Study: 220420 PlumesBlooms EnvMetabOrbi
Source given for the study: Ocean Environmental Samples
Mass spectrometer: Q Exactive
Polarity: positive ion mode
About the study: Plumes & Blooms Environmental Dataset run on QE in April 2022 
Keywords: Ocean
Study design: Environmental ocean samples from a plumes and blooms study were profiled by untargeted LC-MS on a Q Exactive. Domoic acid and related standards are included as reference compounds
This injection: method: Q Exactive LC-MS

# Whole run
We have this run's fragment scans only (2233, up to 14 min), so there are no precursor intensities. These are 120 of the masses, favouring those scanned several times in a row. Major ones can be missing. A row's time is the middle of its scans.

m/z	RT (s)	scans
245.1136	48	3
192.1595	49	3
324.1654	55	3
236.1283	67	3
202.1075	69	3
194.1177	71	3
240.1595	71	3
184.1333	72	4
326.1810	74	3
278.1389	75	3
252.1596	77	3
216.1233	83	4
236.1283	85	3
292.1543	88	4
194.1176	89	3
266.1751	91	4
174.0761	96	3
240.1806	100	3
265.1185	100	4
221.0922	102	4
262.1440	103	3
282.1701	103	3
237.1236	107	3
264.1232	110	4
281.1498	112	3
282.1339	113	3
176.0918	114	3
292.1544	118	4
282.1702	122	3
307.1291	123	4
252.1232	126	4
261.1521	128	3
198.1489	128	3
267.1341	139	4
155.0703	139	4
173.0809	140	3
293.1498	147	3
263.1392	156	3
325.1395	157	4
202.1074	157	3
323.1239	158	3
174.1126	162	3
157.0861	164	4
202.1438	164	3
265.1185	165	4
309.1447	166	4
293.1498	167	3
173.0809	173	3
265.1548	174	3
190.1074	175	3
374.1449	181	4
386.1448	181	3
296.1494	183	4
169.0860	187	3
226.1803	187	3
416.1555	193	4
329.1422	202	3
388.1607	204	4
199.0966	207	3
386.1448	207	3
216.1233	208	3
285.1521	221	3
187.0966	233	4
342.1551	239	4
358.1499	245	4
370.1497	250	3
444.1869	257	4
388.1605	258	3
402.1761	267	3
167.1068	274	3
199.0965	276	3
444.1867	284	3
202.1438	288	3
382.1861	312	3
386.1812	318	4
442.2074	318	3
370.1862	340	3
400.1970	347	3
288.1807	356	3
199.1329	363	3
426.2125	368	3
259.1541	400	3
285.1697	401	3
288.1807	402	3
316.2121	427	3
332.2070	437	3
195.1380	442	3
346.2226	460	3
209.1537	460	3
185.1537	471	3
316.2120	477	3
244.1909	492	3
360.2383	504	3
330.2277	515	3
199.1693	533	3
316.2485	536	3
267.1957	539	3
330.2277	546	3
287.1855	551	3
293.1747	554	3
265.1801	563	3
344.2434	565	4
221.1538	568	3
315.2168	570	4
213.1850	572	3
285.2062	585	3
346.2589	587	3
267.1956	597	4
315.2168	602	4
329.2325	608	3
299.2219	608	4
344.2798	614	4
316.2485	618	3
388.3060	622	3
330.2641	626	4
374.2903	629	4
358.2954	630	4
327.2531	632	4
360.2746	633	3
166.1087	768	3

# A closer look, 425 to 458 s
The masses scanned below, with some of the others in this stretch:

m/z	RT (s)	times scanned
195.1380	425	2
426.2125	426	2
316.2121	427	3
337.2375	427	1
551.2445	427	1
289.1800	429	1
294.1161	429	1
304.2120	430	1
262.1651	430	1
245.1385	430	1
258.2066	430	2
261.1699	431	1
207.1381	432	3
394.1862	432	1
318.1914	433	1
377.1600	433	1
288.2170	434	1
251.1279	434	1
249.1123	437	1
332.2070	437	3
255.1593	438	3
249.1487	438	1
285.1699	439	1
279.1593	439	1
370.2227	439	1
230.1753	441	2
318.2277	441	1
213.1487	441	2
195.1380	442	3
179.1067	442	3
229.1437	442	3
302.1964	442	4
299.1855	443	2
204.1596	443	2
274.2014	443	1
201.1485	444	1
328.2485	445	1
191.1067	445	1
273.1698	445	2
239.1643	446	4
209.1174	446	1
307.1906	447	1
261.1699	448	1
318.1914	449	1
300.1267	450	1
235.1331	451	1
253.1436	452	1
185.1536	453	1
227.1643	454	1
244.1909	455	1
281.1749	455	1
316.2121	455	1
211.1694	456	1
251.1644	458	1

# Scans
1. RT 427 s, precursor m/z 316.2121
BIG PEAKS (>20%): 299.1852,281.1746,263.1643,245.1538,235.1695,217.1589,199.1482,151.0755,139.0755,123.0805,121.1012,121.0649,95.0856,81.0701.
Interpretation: C16H30NO5+; most likely C16H26O5 as [M+NH4]+. No structure assigned. Estimated probability 0.98.
Peaks: 81.0701 C6H9+; 95.0856 C7H11+; 121.0649 C8H9O+; 121.1012 C9H13+; 123.0805 C8H11O+; 139.0755 C8H11O2+; 151.0755 C9H11O2+; 199.1482 C15H19+; 217.1589 C15H21O+; 235.1695 C15H23O2+; 245.1538 C16H21O2+; 263.1643 C16H23O3+ (loss of 2 H2O + NH3); 281.1746 C16H25O4+ (loss of H2O + NH3); 299.1852 C16H27O5+ (loss of NH3)

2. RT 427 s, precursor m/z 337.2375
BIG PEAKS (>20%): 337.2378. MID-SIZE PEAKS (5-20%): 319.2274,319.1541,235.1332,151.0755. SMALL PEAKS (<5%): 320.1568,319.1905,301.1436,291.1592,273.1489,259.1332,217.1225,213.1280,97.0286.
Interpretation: Tentatively PGB1, CCCCCC(O)C=CC1=C(CCCCCCC(=O)O)C(=O)CC1 or a related isomer (C20H32O4, [M+H]+). Estimated probability 0.55.
Peaks: 97.0286 C5H5O2+; 151.0755 C9H11O2+; 235.1332 C14H19O3+; 319.2274 C20H31O3+ (loss of H2O); 337.2378 precursor
Candidates for C20H32O4 [M+H]+, with the chance of each: PGB1, CCCCCC(O)C=CC1=C(CCCCCCC(=O)O)C(=O)CC1: 13%; not listed: 87%

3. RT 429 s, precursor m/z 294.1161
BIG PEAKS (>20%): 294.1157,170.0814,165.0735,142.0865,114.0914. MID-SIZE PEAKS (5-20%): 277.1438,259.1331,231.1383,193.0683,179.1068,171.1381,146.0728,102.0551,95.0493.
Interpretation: C15H20NO3S+; most likely C15H19NO3S as [M+H]+. No structure assigned. Estimated probability 0.93.
Peaks: 95.0493 C6H7O+; 102.0551 C4H8NO2+; 114.0914 C6H12NO+; 142.0865 C7H12NO2+; 146.0728 C10H10O+•; 165.0735 C10H13S+; 170.0814 C8H12NO3+; 179.1068 C11H15O2+; 193.0683 C11H13OS+; 231.1383 C15H19O2+ (loss of HNOS); 294.1157 precursor

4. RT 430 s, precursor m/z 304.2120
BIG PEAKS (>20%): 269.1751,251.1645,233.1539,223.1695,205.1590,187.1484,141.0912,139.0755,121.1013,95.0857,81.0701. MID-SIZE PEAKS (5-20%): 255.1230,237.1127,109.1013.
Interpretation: The ion is C15H30NO5+. Estimated probability 1.00.
Peaks: 81.0701 C6H9+; 95.0857 C7H11+; 109.1013 C8H13+; 121.1013 C9H13+; 139.0755 C8H11O2+; 141.0912 C8H13O2+; 187.1484 C14H19+; 205.1590 C14H21O+; 223.1695 C14H23O2+; 233.1539 C15H21O2+; 251.1645 C15H23O3+ (loss of 2 H2O + NH3); 269.1751 C15H25O4+ (loss of H2O + NH3)

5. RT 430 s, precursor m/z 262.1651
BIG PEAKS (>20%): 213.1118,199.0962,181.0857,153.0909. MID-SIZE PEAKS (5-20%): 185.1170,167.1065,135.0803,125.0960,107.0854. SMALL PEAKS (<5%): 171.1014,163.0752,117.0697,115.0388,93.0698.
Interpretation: The ion is C12H24NO5+. Estimated probability 1.00.
Peaks: 93.0698 C7H9+; 107.0854 C8H11+; 125.0960 C8H13O+; 135.0803 C9H11O+; 153.0909 C9H13O2+; 167.1065 C10H15O2+; 181.0857 C10H13O3+; 185.1170 C10H17O3+ (loss of C2H7NO2); 199.0962 C10H15O4+; 213.1118 C11H17O4+

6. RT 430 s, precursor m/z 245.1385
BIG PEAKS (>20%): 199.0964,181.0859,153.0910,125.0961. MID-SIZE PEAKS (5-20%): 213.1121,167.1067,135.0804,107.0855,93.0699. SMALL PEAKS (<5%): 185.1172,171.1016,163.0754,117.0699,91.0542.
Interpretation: Tentatively dimethyl 4-oxodecanedioate, COC(=O)CCCCCC(=O)CCC(=O)OC or a related isomer (C12H20O5, [M+H]+). Estimated probability 0.52.
Peaks: 93.0699 C7H9+; 107.0855 C8H11+; 125.0961 C8H13O+; 135.0804 C9H11O+; 153.0910 C9H13O2+ (loss of C3H8O3); 167.1067 C10H15O2+ (loss of C2H6O3); 181.0859 C10H13O3+; 199.0964 C10H15O4+ (loss of C2H6O); 213.1121 C11H17O4+ (loss of CH4O)
Candidates for C12H20O5 [M+H]+, with the chance of each: dimethyl 4-oxodecanedioate, COC(=O)CCCCCC(=O)CCC(=O)OC: 38%; dimethyl 5-oxodecanedioate, COC(=O)CCCCC(=O)CCCC(=O)OC: 4%; dimethyl 2-(3-oxobutyl)hexanedioate, COC(=O)CCCC(CCC(C)=O)C(=O)OC: 3%; not listed: 55%

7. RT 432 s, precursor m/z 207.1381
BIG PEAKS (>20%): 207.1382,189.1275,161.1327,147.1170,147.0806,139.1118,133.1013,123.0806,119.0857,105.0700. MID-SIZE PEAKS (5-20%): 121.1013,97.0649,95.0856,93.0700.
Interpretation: The ion is C13H19O2+. Estimated probability 1.00.
Peaks: 93.0700 C7H9+; 95.0856 C7H11+; 97.0649 C6H9O+; 105.0700 C8H9+; 119.0857 C9H11+ (loss of C4H8O2); 121.1013 C9H13+ (loss of C4H6O2); 123.0806 C8H11O+ (loss of C5H8O); 133.1013 C10H13+ (loss of C3H6O2); 139.1118 C9H15O+ (loss of C4H4O); 147.0806 C10H11O+ (loss of C3H8O); 147.1170 C11H15+ (loss of C2H4O2); 161.1327 C12H17+ (loss of CH2O2); 189.1275 C13H17O+ (loss of H2O); 207.1382 precursor

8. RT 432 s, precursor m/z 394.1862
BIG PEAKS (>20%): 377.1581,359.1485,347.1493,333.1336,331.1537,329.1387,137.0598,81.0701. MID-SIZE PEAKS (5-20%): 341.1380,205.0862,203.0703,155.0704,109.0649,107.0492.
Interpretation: C20H28NO7+; most likely C20H24O7 as [M+NH4]+. No structure assigned. Estimated probability 0.98.
Peaks: 81.0701 C6H9+; 107.0492 C7H7O+; 109.0649 C7H9O+; 137.0598 C8H9O2+; 155.0704 C8H11O3+; 203.0703 C12H11O3+; 205.0862 C12H13O3+; 329.1387 C19H21O5+; 331.1537 C19H23O5+ (loss of CH5NO2); 333.1336 C18H21O6+ (loss of C2H7NO); 341.1380 C20H21O5+ (loss of 2 H2O + NH3); 347.1493 C19H23O6+ (loss of CH5NO); 359.1485 C20H23O6+ (loss of H2O + NH3)

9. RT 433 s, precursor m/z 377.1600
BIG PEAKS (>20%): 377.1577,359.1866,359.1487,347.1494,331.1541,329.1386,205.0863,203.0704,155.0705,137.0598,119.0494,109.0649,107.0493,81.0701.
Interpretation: Appears at about the same time as scan 8, and the two masses fit one molecule, C20H24O7, as [M+NH4]+ there and [M+H]+ here. So this ion is probably C20H25O7+.
Peaks: 81.0701 C6H9+; 107.0493 C7H7O+; 109.0649 C7H9O+; 119.0494 C8H7O+; 137.0598 C8H9O2+; 155.0705 C8H11O3+; 203.0704 C12H11O3+; 205.0863 C12H13O3+; 329.1386 C19H21O5+ (loss of CH4O2); 331.1541 C19H23O5+ (loss of CH2O2); 347.1494 C19H23O6+ (loss of CH2O); 359.1487 C20H23O6+ (loss of H2O); 377.1577 precursor

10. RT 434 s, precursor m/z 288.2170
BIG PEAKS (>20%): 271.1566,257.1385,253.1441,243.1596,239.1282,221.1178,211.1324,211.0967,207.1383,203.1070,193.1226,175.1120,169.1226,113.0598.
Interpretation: Ion formula probably C15H30NO4+. Estimated probability 0.57.
Peaks: 113.0598 C6H9O2+; 169.1226 C10H17O2+; 175.1120 C12H15O+; 193.1226 C12H17O2+; 207.1383 C13H19O2+; 211.1324 C12H19O3+; 243.1596 C13H23O4+ (loss of C2H7N)

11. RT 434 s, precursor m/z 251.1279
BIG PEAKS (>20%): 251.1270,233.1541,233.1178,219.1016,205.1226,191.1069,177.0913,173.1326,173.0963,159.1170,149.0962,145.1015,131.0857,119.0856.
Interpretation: The ion is C14H19O4+. Estimated probability 1.00.
Peaks: 119.0856 C9H11+; 131.0857 C10H11+; 145.1015 C11H13+; 149.0962 C10H13O+; 159.1170 C12H15+ (loss of C2H4O4); 173.0963 C12H13O+ (loss of C2H6O3); 173.1326 C13H17+ (loss of CH2O4); 177.0913 C11H13O2+ (loss of C3H6O2); 191.1069 C12H15O2+ (loss of C2H4O2); 205.1226 C13H17O2+ (loss of CH2O2); 219.1016 C13H15O3+ (loss of CH4O); 233.1178 C14H17O3+ (loss of H2O); 251.1270 precursor

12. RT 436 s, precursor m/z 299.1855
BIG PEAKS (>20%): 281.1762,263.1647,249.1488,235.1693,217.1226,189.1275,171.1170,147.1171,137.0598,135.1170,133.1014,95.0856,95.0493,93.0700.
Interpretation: The ion is C16H27O5+. Estimated probability 1.00.
Peaks: 93.0700 C7H9+; 95.0493 C6H7O+; 95.0856 C7H11+; 133.1014 C10H13+; 135.1170 C10H15+; 137.0598 C8H9O2+; 147.1171 C11H15+; 171.1170 C13H15+; 189.1275 C13H17O+; 217.1226 C14H17O2+; 235.1693 C15H23O2+ (loss of CH2O2 + H2O); 249.1488 C15H21O3+; 263.1647 C16H23O3+ (loss of 2 H2O)

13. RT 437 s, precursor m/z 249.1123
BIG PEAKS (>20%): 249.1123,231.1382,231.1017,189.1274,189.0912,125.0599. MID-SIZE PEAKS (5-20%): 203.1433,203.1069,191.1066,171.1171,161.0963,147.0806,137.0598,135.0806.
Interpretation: The ion is C14H17O4+. Estimated probability 1.00.
Peaks: 125.0599 C7H9O2+; 135.0806 C9H11O+; 137.0598 C8H9O2+; 147.0806 C10H11O+; 161.0963 C11H13O+ (loss of C3H4O3); 171.1171 C13H15+ (loss of CH2O4); 189.0912 C12H13O2+ (loss of C2H4O2); 191.1066 C12H15O2+ (loss of C2H2O2); 203.1069 C13H15O2+ (loss of CH2O2); 231.1017 C14H15O3+ (loss of H2O); 249.1123 precursor

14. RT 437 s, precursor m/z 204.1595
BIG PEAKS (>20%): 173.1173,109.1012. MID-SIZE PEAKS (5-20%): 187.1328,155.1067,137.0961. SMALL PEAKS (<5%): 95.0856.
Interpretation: The ion is C10H22NO3+. Estimated probability 1.00.
Peaks: 109.1012 C8H13+; 137.0961 C9H13O+; 155.1067 C9H15O2+; 173.1173 C9H17O3+ (loss of CH5N); 187.1328 C10H19O3+ (loss of NH3)

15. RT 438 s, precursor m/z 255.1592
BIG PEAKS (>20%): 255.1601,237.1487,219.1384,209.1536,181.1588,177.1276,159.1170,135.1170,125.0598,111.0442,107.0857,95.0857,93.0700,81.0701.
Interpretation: Ion formula probably C14H23O4+. Estimated probability 0.84.
Peaks: 81.0701 C6H9+; 93.0700 C7H9+; 95.0857 C7H11+; 107.0857 C8H11+; 111.0442 C6H7O2+; 125.0598 C7H9O2+; 135.1170 C10H15+; 159.1170 C12H15+; 177.1276 C12H17O+ (loss of C2H6O3); 181.1588 C12H21O+ (loss of C2H2O3); 209.1536 C13H21O2+ (loss of CH2O2); 219.1384 C14H19O2+ (loss of 2 H2O); 237.1487 C14H21O3+ (loss of H2O); 255.1601 precursor

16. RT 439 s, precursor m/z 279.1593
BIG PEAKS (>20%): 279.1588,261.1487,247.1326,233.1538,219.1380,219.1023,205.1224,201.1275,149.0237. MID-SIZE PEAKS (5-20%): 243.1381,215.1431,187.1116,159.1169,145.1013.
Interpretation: The ion is C16H23O4+. Estimated probability 1.00.
Peaks: 145.1013 C11H13+; 149.0237 C8H5O3+; 159.1169 C12H15+; 187.1116 C13H15O+ (loss of C3H8O3); 201.1275 C14H17O+ (loss of C2H6O3); 205.1224 C13H17O2+ (loss of C3H6O2); 215.1431 C15H19O+ (loss of CH2O2 + H2O); 219.1023 C13H15O3+ (loss of C3H8O); 219.1380 C14H19O2+ (loss of C2H4O2); 233.1538 C15H21O2+ (loss of CH2O2); 243.1381 C16H19O2+ (loss of 2 H2O); 247.1326 C15H19O3+ (loss of CH4O); 261.1487 C16H21O3+ (loss of H2O); 279.1588 precursor

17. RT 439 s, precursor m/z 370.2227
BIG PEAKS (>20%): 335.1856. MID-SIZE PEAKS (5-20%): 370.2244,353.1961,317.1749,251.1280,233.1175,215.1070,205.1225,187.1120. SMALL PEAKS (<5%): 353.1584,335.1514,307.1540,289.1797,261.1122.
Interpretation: C19H32NO6+; most likely C19H28O6 as [M+NH4]+. No structure assigned. Estimated probability 0.98.
Peaks: 187.1120 C13H15O+; 205.1225 C13H17O2+; 251.1280 C14H19O4+; 289.1797 C18H25O3+; 317.1749 C19H25O4+ (loss of 2 H2O + NH3); 335.1856 C19H27O5+ (loss of H2O + NH3); 353.1961 C19H29O6+ (loss of NH3); 370.2244 precursor

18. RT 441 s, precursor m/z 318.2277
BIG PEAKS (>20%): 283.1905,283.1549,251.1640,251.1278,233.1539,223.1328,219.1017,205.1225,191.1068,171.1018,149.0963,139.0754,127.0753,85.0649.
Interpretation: Ion formula probably C16H32NO5+. Another ion of the same compound would help confirm this. Estimated probability 0.85.
Peaks: 85.0649 C5H9O+; 127.0753 C7H11O2+; 139.0754 C8H11O2+; 149.0963 C10H13O+; 171.1018 C9H15O3+; 205.1225 C13H17O2+; 223.1328 C13H19O3+; 233.1539 C15H21O2+; 251.1640 C15H23O3+; 283.1905 C16H27O4+ (loss of H2O + NH3)

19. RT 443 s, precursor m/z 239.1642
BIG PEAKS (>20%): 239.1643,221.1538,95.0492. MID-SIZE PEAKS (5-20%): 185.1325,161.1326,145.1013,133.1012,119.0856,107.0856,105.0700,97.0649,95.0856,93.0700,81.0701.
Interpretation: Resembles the [M+H-2H2O]+ spectrum of FA 18:2;O3 (m/z 293.2111); the precursor differs by -C4H6. That gives C14H23O3+. The link is tentative.
Peaks: 81.0701 C6H9+; 93.0700 C7H9+; 95.0492 C6H7O+; 95.0856 C7H11+; 97.0649 C6H9O+; 105.0700 C8H9+; 107.0856 C8H11+; 119.0856 C9H11+; 133.1012 C10H13+; 145.1013 C11H13+; 161.1326 C12H17+ (loss of C2H6O3); 185.1325 C14H17+ (loss of 3 H2O); 221.1538 C14H21O2+ (loss of H2O); 239.1643 precursor

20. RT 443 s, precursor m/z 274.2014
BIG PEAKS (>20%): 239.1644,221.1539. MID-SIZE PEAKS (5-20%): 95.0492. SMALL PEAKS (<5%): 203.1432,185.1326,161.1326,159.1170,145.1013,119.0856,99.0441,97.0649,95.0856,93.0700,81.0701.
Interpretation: C14H28NO4+; most likely C14H24O4 as [M+NH4]+. No structure assigned. Estimated probability 0.99.
Peaks: 95.0492 C6H7O+; 221.1539 C14H21O2+ (loss of 2 H2O + NH3); 239.1644 C14H23O3+ (loss of H2O + NH3)

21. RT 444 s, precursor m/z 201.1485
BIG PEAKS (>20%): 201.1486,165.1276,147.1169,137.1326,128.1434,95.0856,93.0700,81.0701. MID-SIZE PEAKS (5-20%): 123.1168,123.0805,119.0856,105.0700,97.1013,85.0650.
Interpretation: C11H21O3+; most likely C11H20O3 as [M+H]+. No structure assigned. Estimated probability 0.87.
Peaks: 81.0701 C6H9+; 85.0650 C5H9O+; 93.0700 C7H9+; 95.0856 C7H11+; 97.1013 C7H13+; 105.0700 C8H9+; 119.0856 C9H11+; 123.0805 C8H11O+; 123.1168 C9H15+ (loss of C2H6O3); 137.1326 C10H17+ (loss of CH2O2 + H2O); 147.1169 C11H15+ (loss of 3 H2O); 165.1276 C11H17O+ (loss of 2 H2O); 201.1486 precursor
Candidates for C11H20O3 [M+H]+, with the chance of each: 9-acetyl pelargonic acid, CC(=O)CCCCCCCCC(=O)O: 27%; not listed: 73%

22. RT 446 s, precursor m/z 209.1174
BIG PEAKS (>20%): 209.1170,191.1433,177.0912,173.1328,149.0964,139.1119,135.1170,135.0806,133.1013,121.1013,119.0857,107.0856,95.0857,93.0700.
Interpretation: The ion is C12H17O3+. Estimated probability 1.00.
Peaks: 93.0700 C7H9+; 95.0857 C7H11+; 107.0856 C8H11+; 119.0857 C9H11+ (loss of C3H6O3); 121.1013 C9H13+ (loss of C3H4O3); 133.1013 C10H13+ (loss of C2H4O3); 135.0806 C9H11O+ (loss of C3H6O2); 135.1170 C10H15+ (loss of C2H2O3); 139.1119 C9H15O+ (loss of C3H2O2); 149.0964 C10H13O+ (loss of C2H4O2); 177.0912 C11H13O2+ (loss of CH4O); 209.1170 precursor

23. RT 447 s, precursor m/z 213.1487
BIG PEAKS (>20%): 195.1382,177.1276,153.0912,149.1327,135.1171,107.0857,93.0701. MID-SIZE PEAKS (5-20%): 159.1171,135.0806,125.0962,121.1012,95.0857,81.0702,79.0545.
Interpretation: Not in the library, but it fragments like Loliolide (CC1(C)CC(O)CC2(C)OC(=O)C=C12) offset by +16.0313 = +CH4. Likely C12H20O3, observed as [M+H]+. The link is tentative.
Peaks: 79.0545 C6H7+; 81.0702 C6H9+; 93.0701 C7H9+; 95.0857 C7H11+; 107.0857 C8H11+; 121.1012 C9H13+ (loss of C3H8O3); 125.0962 C8H13O+ (loss of C4H8O2); 135.0806 C9H11O+; 135.1171 C10H15+ (loss of C2H6O3); 149.1327 C11H17+ (loss of CH2O2 + H2O); 153.0912 C9H13O2+ (loss of C3H8O); 159.1171 C12H15+ (loss of 3 H2O); 177.1276 C12H17O+ (loss of 2 H2O); 195.1382 C12H19O2+ (loss of H2O)

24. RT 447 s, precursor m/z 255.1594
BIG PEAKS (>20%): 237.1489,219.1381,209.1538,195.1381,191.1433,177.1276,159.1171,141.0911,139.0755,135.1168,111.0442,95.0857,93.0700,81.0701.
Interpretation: The ion is C14H23O4+. Estimated probability 1.00.
Peaks: 81.0701 C6H9+; 93.0700 C7H9+; 95.0857 C7H11+; 111.0442 C6H7O2+; 135.1168 C10H15+; 139.0755 C8H11O2+; 141.0911 C8H13O2+; 159.1171 C12H15+; 177.1276 C12H17O+ (loss of C2H6O3); 191.1433 C13H19O+ (loss of CH2O2 + H2O); 195.1381 C12H19O2+ (loss of C2H4O2); 209.1538 C13H21O2+ (loss of CH2O2); 219.1381 C14H19O2+ (loss of 2 H2O); 237.1489 C14H21O3+ (loss of H2O)

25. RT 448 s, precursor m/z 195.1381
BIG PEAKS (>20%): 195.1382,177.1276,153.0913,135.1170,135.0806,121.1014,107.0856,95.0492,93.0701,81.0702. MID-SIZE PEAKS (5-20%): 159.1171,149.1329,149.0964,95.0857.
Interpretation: Comes out with scan 23, and together they fit one molecule, C12H20O3, as [M+H]+ there and [M+H-H2O]+ here. So this ion is probably C12H19O2+.
Peaks: 81.0702 C6H9+; 93.0701 C7H9+; 95.0492 C6H7O+; 95.0857 C7H11+; 107.0856 C8H11+ (loss of C4H8O2); 121.1014 C9H13+ (loss of C3H6O2); 135.0806 C9H11O+ (loss of C3H8O); 135.1170 C10H15+ (loss of C2H4O2); 149.0964 C10H13O+ (loss of C2H6O); 149.1329 C11H17+ (loss of CH2O2); 153.0913 C9H13O2+ (loss of C3H6); 159.1171 C12H15+ (loss of 2 H2O); 177.1276 C12H17O+ (loss of H2O); 195.1382 precursor

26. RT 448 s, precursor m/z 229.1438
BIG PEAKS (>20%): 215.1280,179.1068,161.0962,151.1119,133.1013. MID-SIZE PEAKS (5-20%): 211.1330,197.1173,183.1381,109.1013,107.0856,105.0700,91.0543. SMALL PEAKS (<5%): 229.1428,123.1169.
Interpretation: C12H21O4+; most likely C12H20O4 as [M+H]+. No structure assigned. Estimated probability 0.99.
Peaks: 91.0543 C7H7+; 105.0700 C8H9+; 107.0856 C8H11+; 109.1013 C8H13+; 123.1169 C9H15+; 133.1013 C10H13+; 151.1119 C10H15O+ (loss of C2H6O3); 161.0962 C11H13O+; 179.1068 C11H15O2+; 183.1381 C11H19O2+ (loss of CH2O2); 197.1173 C11H17O3+ (loss of CH4O); 211.1330 C12H19O3+ (loss of H2O); 215.1280 C11H19O4+ (loss of CH2); 229.1428 precursor

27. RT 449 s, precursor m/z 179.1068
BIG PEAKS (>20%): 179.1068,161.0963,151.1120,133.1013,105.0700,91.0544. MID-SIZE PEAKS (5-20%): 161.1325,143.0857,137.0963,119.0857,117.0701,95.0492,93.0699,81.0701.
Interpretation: The ion is C11H15O2+. Estimated probability 1.00.
Peaks: 81.0701 C6H9+ (loss of C5H6O2); 91.0544 C7H7+ (loss of C4H8O2); 93.0699 C7H9+ (loss of C4H6O2); 95.0492 C6H7O+ (loss of C5H8O); 105.0700 C8H9+ (loss of C3H6O2); 117.0701 C9H9+ (loss of C2H6O2); 119.0857 C9H11+ (loss of C2H4O2); 133.1013 C10H13+ (loss of CH2O2); 137.0963 C9H13O+ (loss of C2H2O); 143.0857 C11H11+ (loss of 2 H2O); 151.1120 C10H15O+ (loss of CO); 161.0963 C11H13O+ (loss of H2O); 179.1068 precursor

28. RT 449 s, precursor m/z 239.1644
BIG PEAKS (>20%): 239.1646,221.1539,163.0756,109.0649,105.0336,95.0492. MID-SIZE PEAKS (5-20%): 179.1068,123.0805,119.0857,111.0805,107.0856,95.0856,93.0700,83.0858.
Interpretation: The ion is C14H23O3+. Estimated probability 1.00.
Peaks: 83.0858 C6H11+; 93.0700 C7H9+; 95.0492 C6H7O+; 95.0856 C7H11+; 105.0336 C7H5O+; 107.0856 C8H11+; 109.0649 C7H9O+; 111.0805 C7H11O+; 119.0857 C9H11+; 123.0805 C8H11O+; 179.1068 C11H15O2+ (loss of C3H8O); 221.1539 C14H21O2+ (loss of H2O); 239.1646 precursor

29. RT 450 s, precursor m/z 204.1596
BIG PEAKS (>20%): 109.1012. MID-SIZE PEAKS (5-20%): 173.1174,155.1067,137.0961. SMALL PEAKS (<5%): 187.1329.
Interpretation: The ion is C10H22NO3+. Estimated probability 1.00.
Peaks: 109.1012 C8H13+; 137.0961 C9H13O+; 155.1067 C9H15O2+; 173.1174 C9H17O3+ (loss of CH5N)

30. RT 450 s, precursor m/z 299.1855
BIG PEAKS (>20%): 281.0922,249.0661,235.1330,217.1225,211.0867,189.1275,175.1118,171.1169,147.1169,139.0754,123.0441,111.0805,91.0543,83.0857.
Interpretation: C16H27O5+; most likely C16H26O5 as [M+H]+. No structure assigned. Estimated probability 0.95.
Peaks: 83.0857 C6H11+; 91.0543 C7H7+; 111.0805 C7H11O+; 123.0441 C7H7O2+; 139.0754 C8H11O2+; 147.1169 C11H15+; 171.1169 C13H15+; 189.1275 C13H17O+; 217.1225 C14H17O2+; 235.1330 C14H19O3+

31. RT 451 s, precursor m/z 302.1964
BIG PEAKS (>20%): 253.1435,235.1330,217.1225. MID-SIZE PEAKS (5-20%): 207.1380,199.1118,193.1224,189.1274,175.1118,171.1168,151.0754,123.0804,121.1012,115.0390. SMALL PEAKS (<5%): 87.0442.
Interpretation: The ion is C15H28NO5+. Estimated probability 1.00.
Peaks: 87.0442 C4H7O2+; 115.0390 C5H7O3+; 121.1012 C9H13+; 123.0804 C8H11O+; 151.0754 C9H11O2+; 171.1168 C13H15+; 175.1118 C12H15O+; 189.1274 C13H17O+; 193.1224 C12H17O2+; 199.1118 C14H15O+; 207.1380 C13H19O2+; 217.1225 C14H17O2+; 235.1330 C14H19O3+; 253.1435 C14H21O4+

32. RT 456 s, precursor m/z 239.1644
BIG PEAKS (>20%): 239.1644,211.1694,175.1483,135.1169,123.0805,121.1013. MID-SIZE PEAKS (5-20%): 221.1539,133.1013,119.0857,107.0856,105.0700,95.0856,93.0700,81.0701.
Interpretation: The ion is C14H23O3+. Estimated probability 0.99.
Peaks: 81.0701 C6H9+; 93.0700 C7H9+; 95.0856 C7H11+; 105.0700 C8H9+; 107.0856 C8H11+; 119.0857 C9H11+; 121.1013 C9H13+; 123.0805 C8H11O+; 133.1013 C10H13+; 135.1169 C10H15+; 175.1483 C13H19+ (loss of CH2O2 + H2O); 211.1694 C13H23O2+ (loss of CO); 221.1539 C14H21O2+ (loss of H2O); 239.1644 precursor

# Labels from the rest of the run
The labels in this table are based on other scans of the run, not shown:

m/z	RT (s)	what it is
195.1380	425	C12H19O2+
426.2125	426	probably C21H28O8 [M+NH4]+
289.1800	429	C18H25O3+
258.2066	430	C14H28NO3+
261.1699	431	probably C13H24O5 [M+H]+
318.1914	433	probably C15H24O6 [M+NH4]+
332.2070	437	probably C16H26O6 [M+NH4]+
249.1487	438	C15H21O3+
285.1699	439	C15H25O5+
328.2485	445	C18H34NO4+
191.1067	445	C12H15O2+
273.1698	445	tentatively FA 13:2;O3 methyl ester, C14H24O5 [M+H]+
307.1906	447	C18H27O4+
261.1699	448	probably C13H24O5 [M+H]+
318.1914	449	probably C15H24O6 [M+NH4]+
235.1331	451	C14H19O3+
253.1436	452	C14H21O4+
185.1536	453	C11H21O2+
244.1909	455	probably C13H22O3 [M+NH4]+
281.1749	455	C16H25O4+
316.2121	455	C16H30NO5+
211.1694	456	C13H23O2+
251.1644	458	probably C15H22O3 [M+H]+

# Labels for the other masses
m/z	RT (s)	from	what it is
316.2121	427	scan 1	probably C16H26O5 [M+NH4]+
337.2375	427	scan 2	tentatively PGB1 or an isomer, C20H32O4 [M+H]+
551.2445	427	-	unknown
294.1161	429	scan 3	probably C15H19NO3S [M+H]+
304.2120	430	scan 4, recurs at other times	C15H30NO5+ (perhaps background, or a peak's tail)
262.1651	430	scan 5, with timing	probably [M+NH4]+ of the molecule that gives 245.1385 (tentatively dimethyl 4-oxodecanedioate or an isomer)
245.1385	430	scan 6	tentatively dimethyl 4-oxodecanedioate or an isomer, C12H20O5 [M+H]+
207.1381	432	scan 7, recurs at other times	C13H19O2+ (perhaps background, or a peak's tail)
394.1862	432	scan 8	probably C20H24O7 [M+NH4]+
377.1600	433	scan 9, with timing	probably [M+H]+ of the molecule that gives 394.1862 (C20H24O7)
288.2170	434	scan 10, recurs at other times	tentatively C15H30NO4+ (perhaps background, or a peak's tail)
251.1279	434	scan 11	C14H19O4+
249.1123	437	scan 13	C14H17O4+
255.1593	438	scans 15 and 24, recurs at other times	tentatively C14H23O4+ (perhaps background, or a peak's tail)
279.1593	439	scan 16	C16H23O4+
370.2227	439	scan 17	probably C19H28O6 [M+NH4]+
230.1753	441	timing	probably [M+NH4]+ of the molecule that gives 213.1487 (C12H20O3)
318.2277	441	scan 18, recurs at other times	tentatively C16H32NO5+ (perhaps background, or a peak's tail)
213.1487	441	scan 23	probably C12H20O3 [M+H]+
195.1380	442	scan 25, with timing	probably [M+H-H2O]+ of the molecule that gives 213.1487 (C12H20O3)
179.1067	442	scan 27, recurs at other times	C11H15O2+ (perhaps background, or a peak's tail)
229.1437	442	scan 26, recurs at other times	probably C12H20O4 [M+H]+ (perhaps background, or a peak's tail)
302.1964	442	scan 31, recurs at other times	C15H28NO5+ (perhaps background, or a peak's tail)
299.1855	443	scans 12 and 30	probably C16H26O5 [M+H]+
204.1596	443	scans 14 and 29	C10H22NO3+
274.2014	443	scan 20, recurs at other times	probably C14H24O4 [M+NH4]+ (perhaps background, or a peak's tail)
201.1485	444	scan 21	probably C11H20O3 [M+H]+
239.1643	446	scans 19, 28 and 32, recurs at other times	C14H23O3+ (perhaps background, or a peak's tail)
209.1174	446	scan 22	C12H17O3+
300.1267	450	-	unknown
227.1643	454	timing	probably [M+H]+ of the molecule that gives 244.1909 (C13H22O3)

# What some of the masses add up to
- At 430 s, 2 masses probably come from one molecule, tentatively dimethyl 4-oxodecanedioate or an isomer (C12H20O5): 245.1385 [M+H]+ and 262.1651 [M+NH4]+.
- At 432 s, 2 masses probably come from one molecule, C20H24O7: 394.1862 [M+NH4]+ and 377.1600 [M+H]+.
- At 441 s, 3 masses probably come from one molecule, C12H20O3: 213.1487 [M+H]+, 230.1753 [M+NH4]+ and 195.1380 [M+H-H2O]+.
- At 455 s, 2 masses probably come from one molecule, C13H22O3: 244.1909 [M+NH4]+ and 227.1643 [M+H]+.